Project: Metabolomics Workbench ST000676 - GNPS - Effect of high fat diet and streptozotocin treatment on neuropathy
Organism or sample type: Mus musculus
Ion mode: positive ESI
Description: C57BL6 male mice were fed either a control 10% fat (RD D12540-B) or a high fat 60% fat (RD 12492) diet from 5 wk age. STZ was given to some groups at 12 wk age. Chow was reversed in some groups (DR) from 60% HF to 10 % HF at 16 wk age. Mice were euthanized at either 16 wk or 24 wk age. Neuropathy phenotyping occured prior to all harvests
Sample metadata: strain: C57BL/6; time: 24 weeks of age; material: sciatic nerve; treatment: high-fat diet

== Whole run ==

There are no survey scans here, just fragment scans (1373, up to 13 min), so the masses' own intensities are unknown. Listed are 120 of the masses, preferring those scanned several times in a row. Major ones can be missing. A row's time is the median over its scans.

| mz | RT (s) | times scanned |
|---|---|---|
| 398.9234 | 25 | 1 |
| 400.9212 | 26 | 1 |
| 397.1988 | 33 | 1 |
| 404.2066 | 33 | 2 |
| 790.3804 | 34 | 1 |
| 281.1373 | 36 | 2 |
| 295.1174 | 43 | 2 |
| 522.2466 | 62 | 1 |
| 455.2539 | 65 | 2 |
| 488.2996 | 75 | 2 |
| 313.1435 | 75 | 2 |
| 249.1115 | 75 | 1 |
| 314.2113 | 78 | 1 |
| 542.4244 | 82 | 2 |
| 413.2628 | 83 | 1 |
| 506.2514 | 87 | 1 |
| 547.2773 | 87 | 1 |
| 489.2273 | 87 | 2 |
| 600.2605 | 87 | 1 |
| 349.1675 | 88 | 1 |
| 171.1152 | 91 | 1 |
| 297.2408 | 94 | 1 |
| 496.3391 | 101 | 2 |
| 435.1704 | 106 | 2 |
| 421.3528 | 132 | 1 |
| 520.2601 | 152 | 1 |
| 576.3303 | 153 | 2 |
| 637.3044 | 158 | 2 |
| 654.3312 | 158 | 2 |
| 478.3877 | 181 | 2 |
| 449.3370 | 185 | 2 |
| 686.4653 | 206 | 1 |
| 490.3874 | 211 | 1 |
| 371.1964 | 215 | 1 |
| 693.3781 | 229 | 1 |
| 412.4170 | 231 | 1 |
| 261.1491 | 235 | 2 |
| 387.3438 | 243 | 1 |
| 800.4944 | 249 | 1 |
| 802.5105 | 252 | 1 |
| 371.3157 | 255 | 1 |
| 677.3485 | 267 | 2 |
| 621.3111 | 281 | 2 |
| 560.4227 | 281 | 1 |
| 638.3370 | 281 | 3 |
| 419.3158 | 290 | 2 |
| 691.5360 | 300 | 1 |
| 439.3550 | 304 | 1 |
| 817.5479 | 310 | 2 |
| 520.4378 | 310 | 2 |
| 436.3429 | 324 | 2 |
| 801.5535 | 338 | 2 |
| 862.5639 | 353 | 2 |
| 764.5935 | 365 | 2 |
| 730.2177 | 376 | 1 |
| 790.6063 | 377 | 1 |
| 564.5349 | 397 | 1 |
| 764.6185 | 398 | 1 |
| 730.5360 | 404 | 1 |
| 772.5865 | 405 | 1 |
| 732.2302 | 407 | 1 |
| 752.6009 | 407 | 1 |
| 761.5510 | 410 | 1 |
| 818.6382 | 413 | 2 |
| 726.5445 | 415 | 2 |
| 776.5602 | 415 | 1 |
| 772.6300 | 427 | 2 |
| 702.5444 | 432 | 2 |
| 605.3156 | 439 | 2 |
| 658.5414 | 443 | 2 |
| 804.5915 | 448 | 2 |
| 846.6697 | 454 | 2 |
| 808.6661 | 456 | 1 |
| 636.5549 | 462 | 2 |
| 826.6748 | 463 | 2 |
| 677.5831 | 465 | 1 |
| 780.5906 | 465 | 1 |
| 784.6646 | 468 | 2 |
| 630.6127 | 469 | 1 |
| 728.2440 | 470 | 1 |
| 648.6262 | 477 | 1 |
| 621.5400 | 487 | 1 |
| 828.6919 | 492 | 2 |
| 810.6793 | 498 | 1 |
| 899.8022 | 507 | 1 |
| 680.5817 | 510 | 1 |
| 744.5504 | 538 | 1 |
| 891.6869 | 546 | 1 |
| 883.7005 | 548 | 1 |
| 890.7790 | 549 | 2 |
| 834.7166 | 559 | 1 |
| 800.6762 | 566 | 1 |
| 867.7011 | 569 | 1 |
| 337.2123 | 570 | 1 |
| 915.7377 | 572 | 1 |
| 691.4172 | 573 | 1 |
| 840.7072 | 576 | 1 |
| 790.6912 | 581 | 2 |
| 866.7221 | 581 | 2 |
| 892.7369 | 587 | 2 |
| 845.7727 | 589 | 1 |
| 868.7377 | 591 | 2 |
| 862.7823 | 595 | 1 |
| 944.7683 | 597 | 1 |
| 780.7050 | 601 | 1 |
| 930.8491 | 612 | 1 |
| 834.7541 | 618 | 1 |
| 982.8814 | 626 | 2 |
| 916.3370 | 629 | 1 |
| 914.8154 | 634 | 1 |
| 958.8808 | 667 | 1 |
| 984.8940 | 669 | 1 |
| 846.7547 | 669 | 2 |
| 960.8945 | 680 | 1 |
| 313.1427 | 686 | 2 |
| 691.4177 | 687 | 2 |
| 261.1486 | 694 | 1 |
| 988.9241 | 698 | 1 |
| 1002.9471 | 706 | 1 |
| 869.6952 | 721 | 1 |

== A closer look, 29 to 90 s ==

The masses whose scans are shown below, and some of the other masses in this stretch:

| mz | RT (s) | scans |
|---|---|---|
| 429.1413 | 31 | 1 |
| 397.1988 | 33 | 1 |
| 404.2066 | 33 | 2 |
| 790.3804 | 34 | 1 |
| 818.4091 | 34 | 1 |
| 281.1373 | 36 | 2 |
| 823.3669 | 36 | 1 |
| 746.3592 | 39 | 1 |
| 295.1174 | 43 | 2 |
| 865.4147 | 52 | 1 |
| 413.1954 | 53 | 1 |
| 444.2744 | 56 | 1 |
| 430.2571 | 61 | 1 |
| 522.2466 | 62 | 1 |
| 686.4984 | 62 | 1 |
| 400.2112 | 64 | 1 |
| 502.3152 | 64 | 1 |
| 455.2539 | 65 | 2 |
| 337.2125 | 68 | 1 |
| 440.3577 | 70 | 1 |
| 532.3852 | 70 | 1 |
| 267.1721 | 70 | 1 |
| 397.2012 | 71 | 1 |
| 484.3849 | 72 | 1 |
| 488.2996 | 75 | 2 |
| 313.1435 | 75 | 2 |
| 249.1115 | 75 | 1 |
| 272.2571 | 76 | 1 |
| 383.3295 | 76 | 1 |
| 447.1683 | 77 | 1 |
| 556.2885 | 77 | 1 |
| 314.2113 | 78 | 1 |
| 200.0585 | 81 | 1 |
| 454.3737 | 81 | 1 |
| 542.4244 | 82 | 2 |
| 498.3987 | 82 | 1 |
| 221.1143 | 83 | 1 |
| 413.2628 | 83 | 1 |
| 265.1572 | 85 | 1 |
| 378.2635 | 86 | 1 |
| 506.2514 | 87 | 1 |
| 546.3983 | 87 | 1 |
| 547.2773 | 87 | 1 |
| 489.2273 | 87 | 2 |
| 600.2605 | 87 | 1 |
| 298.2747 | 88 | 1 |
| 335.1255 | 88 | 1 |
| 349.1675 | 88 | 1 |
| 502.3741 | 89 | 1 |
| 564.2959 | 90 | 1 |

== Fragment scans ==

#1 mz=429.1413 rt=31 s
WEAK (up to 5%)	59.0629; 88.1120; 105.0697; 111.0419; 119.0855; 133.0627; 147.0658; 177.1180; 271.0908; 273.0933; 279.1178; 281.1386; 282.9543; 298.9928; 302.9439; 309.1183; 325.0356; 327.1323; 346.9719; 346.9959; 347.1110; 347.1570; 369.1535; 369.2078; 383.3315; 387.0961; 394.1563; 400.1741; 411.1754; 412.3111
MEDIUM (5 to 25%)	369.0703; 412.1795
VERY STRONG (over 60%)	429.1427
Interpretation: Low-mass fragments fit 119.0855 C9H11+, 105.0697 C8H9+, 88.1120 C5H14N+. No formula scored well. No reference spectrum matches.

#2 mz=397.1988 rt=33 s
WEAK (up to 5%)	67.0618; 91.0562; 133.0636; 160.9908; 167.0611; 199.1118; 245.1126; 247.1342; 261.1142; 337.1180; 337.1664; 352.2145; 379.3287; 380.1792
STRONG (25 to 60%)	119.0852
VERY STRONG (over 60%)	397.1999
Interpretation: Composition C24H29O5+; not identified further. This scan alone may not settle the call. (p = 0.94).
Possible structures for C24H30O6 [M+H-H2O]+ (probability): Dimethyldibenzylidene sorbitol, Cc1ccc(C2OC3COC(c4ccc(C)c(C)c4)OC3C(C(O)CO)O2)cc1C 17%; Cc1ccc(C)c(C2OC3COC(c4cc(C)ccc4C)OC3C(C(O)CO)O2)c1 6%; none of these 77%

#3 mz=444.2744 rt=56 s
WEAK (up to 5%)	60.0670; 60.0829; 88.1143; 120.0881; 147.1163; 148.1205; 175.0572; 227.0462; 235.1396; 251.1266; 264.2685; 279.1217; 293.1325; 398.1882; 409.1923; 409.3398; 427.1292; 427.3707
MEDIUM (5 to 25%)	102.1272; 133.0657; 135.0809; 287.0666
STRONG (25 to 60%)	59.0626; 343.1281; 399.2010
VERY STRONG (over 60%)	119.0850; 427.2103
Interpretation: Low-mass fragments fit 135.0809 C9H11O+, 119.0850 C9H11+, 102.1272 C6H16N+. No formula scored well. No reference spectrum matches.

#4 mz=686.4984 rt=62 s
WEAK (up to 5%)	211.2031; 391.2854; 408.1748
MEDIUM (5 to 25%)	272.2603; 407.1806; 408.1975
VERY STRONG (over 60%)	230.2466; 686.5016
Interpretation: Ranked ion formulas (unconfirmed): C34H73NO10P+ 0.14. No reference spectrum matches.

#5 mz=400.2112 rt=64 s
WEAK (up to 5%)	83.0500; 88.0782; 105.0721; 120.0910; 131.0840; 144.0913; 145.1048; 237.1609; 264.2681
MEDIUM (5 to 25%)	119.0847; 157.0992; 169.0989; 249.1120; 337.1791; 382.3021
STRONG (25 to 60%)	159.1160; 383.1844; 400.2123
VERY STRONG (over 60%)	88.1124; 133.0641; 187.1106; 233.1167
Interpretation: Fragment formulas: 233.1167 C14H17O3+, 187.1106 C13H15O+, 133.0641 C9H9O+. Composition C23H30NO5+; not identified further. (p = 0.99)

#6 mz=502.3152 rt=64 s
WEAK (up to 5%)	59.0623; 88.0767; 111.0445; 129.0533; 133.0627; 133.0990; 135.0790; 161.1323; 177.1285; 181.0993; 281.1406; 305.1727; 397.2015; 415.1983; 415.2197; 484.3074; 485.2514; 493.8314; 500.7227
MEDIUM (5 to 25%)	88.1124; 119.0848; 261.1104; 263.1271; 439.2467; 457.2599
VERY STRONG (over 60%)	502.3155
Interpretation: Assigned product ions: 457.2599 C27H37O6+, 439.2467 C27H35O5+, 263.1271 C15H19O4+, 261.1104 C15H17O4+, 119.0848 C9H11+, 88.1124 C5H14N+. The ion is best explained as C29H44NO6+.

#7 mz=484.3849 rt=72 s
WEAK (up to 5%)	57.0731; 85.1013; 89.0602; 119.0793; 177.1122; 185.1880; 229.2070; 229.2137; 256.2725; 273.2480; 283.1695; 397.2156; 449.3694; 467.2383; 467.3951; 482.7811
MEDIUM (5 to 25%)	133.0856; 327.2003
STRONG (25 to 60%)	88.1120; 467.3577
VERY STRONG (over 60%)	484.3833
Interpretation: Fragments: 467.3577 C24H51O8+, 327.2003 C14H31O8+, 177.1122 C8H17O4+, 133.0856 C6H13O3+. Composition C24H54NO8+; not identified further. (p = 0.97)

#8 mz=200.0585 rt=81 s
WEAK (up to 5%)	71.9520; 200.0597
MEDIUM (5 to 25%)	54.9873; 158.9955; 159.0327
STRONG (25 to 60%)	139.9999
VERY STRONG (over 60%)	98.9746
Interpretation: Probably not a sample metabolite as such: calcium adduct ion, CaC7H14NO3+. (p = 0.58)

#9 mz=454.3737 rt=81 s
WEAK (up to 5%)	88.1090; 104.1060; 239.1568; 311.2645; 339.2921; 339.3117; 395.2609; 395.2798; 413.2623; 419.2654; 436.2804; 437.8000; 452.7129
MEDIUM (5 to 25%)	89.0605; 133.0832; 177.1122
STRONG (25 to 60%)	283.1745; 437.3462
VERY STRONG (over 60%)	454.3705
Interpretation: Neutral losses: NH3 to 437.3462. Likely formula C23H48O7 ([M+NH4]+, ion C23H52NO7+). This scan alone may not settle the call. (p = 0.81).
Possible structures for C23H48O7 [M+NH4]+ (probability): CCCCCCCCCCCOCCOCCOCCOCCOCCOCCO 32%; none of these 68%

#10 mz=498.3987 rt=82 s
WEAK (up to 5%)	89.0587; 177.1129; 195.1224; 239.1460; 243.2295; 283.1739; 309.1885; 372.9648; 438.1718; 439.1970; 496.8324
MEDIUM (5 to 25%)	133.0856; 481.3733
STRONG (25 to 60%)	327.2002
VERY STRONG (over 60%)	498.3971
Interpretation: Neutral losses: NH3 to 481.3733. Assigned ions: 481.3733 C25H53O8+, 327.2002 C14H31O8+. Likely formula C25H52O8 ([M+NH4]+, ion C25H56NO8+). (p = 0.97)

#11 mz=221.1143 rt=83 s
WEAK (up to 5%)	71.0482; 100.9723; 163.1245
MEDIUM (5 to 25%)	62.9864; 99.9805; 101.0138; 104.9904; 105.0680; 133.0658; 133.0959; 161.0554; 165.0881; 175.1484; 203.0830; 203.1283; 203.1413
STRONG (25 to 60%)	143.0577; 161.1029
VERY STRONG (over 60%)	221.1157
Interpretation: Tentative composition C11H18NaO3+. Possibly formed in the source.

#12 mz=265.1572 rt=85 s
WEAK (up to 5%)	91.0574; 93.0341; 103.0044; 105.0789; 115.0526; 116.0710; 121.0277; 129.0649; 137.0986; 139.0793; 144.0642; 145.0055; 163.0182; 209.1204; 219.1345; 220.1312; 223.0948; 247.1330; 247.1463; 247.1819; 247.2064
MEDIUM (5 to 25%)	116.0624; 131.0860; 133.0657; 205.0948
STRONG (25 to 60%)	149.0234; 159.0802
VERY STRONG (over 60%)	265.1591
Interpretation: Low-mass fragments fit 131.0860 C10H11+, 93.0341 C6H5O+. No formula scored well. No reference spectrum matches.

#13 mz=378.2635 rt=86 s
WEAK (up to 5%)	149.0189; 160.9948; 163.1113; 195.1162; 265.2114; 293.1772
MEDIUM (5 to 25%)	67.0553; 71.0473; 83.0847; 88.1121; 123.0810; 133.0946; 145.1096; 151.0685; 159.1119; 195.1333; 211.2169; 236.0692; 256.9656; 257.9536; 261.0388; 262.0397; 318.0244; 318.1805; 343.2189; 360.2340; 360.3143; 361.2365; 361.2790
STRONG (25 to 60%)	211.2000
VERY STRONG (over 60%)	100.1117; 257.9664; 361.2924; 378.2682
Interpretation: Neutral losses: NH3 to 361.2365. Fragment formulas: 361.2365 C22H33O4+, 100.1117 C6H14N+, 83.0847 C6H11+. Composition C22H36NO4+; not identified further.

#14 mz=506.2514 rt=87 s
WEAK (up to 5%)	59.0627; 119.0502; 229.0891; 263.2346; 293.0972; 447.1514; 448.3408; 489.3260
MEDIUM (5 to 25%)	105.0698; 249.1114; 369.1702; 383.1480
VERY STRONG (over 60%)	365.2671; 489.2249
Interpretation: Neutral losses: NH3 to 489.2249. Assigned product ions: 489.2249 C30H33O6+, 383.1480 C22H23O6+, 369.1702 C22H25O5+, 249.1114 C14H17O4+, 105.0698 C8H9+. Tentative composition C30H36NO6+. (p = 0.57)

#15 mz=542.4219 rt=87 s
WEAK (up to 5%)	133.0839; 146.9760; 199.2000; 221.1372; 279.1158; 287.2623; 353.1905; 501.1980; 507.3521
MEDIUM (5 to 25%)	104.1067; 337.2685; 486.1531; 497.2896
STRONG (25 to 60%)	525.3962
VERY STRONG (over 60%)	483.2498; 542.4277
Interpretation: Neutral losses: NH3 to 525.3962. Tentative composition C27H60NO9+. This scan alone may not settle the call.

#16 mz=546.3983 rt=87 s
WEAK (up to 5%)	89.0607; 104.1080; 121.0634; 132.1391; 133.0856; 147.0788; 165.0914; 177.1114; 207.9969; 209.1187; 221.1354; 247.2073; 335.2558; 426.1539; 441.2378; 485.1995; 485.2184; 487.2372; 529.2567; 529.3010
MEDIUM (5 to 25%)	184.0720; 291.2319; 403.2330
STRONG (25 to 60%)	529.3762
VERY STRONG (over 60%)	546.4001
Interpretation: Tentative composition C29H56NO8+. This scan alone may not settle the call.

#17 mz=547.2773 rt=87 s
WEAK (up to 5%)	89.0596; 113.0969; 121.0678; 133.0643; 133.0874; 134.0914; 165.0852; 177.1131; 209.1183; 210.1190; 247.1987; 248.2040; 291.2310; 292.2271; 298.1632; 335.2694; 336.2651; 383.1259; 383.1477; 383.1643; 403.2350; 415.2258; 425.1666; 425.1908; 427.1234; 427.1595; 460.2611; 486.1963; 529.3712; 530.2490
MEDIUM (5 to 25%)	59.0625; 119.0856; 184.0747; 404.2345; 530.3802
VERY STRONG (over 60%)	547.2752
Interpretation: Low-mass fragments fit 119.0856 C9H11+, 89.0596 C4H9O2+. No formula scored well. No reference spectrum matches.

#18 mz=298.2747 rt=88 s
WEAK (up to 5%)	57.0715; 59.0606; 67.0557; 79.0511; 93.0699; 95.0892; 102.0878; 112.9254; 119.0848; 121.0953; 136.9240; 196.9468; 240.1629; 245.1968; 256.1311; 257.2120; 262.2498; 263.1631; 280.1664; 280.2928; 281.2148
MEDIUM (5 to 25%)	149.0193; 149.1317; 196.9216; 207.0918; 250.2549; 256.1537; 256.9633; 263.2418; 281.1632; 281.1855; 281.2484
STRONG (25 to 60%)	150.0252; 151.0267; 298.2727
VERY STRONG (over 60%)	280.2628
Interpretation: Neutral losses: NH3 to 281.2484, H2O to 280.2628. Tentative composition C18H36NO2+. This scan alone may not settle the call. (p = 0.78)

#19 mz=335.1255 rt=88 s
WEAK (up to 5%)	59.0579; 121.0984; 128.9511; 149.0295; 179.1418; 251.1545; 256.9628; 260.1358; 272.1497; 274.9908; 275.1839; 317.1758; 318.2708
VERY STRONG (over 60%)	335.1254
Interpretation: Composition C19H20NaO4+; not identified further. Another ion of the same compound would help confirm this.

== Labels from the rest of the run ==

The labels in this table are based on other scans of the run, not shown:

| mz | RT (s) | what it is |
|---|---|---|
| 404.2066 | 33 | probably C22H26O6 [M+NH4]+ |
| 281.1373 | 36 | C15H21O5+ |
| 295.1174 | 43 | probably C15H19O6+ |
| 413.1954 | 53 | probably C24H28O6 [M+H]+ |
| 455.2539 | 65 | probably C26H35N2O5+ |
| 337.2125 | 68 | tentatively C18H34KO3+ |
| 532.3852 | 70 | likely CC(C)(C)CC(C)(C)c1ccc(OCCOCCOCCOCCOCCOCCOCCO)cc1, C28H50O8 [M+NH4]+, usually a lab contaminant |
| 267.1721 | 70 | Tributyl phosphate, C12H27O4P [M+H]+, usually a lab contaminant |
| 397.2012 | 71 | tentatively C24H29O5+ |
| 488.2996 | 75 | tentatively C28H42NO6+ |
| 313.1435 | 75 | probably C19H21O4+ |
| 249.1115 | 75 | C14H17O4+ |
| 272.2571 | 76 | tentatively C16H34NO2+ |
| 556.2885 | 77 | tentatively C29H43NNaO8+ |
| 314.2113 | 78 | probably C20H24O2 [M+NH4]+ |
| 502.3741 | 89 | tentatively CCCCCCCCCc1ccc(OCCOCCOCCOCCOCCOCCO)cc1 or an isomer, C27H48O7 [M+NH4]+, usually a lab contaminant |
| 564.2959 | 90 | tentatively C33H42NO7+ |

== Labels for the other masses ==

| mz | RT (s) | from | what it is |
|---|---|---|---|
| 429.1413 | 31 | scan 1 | no label |
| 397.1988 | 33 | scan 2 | probably C24H29O5+ |
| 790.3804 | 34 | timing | probably [2M+NH4]+ of the molecule that gives 404.2066 (C22H26O6) |
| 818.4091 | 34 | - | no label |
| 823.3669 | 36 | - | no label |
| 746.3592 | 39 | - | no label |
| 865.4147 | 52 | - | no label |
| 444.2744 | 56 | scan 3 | no label |
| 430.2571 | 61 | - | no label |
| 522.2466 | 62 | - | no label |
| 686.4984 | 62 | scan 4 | no label |
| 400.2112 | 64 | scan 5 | C23H30NO5+ |
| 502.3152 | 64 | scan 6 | C29H44NO6+ |
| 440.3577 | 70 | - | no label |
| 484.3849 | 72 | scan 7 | C24H54NO8+ |
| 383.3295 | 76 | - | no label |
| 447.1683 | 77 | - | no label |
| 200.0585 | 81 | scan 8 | probably a calcium adduct ion |
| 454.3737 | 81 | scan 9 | probably C23H48O7 [M+NH4]+ |
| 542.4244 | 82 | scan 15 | tentatively C27H60NO9+ |
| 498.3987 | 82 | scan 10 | probably C25H52O8 [M+NH4]+ |
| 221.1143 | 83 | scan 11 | tentatively C11H18NaO3+ |
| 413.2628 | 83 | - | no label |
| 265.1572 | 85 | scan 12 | no label |
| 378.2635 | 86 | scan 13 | probably C22H36NO4+ |
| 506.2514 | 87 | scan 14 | tentatively C30H36NO6+ |
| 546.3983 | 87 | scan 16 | tentatively C29H56NO8+ |
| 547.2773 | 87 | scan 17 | no label |
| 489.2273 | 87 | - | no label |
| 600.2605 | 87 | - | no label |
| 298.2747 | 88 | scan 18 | tentatively C18H36NO2+ |
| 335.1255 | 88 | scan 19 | probably C19H20NaO4+ |
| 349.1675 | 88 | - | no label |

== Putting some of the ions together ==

- At 33 s, 2 masses probably come from one molecule, C22H26O6: 404.2066 [M+NH4]+ and 790.3804 [2M+NH4]+.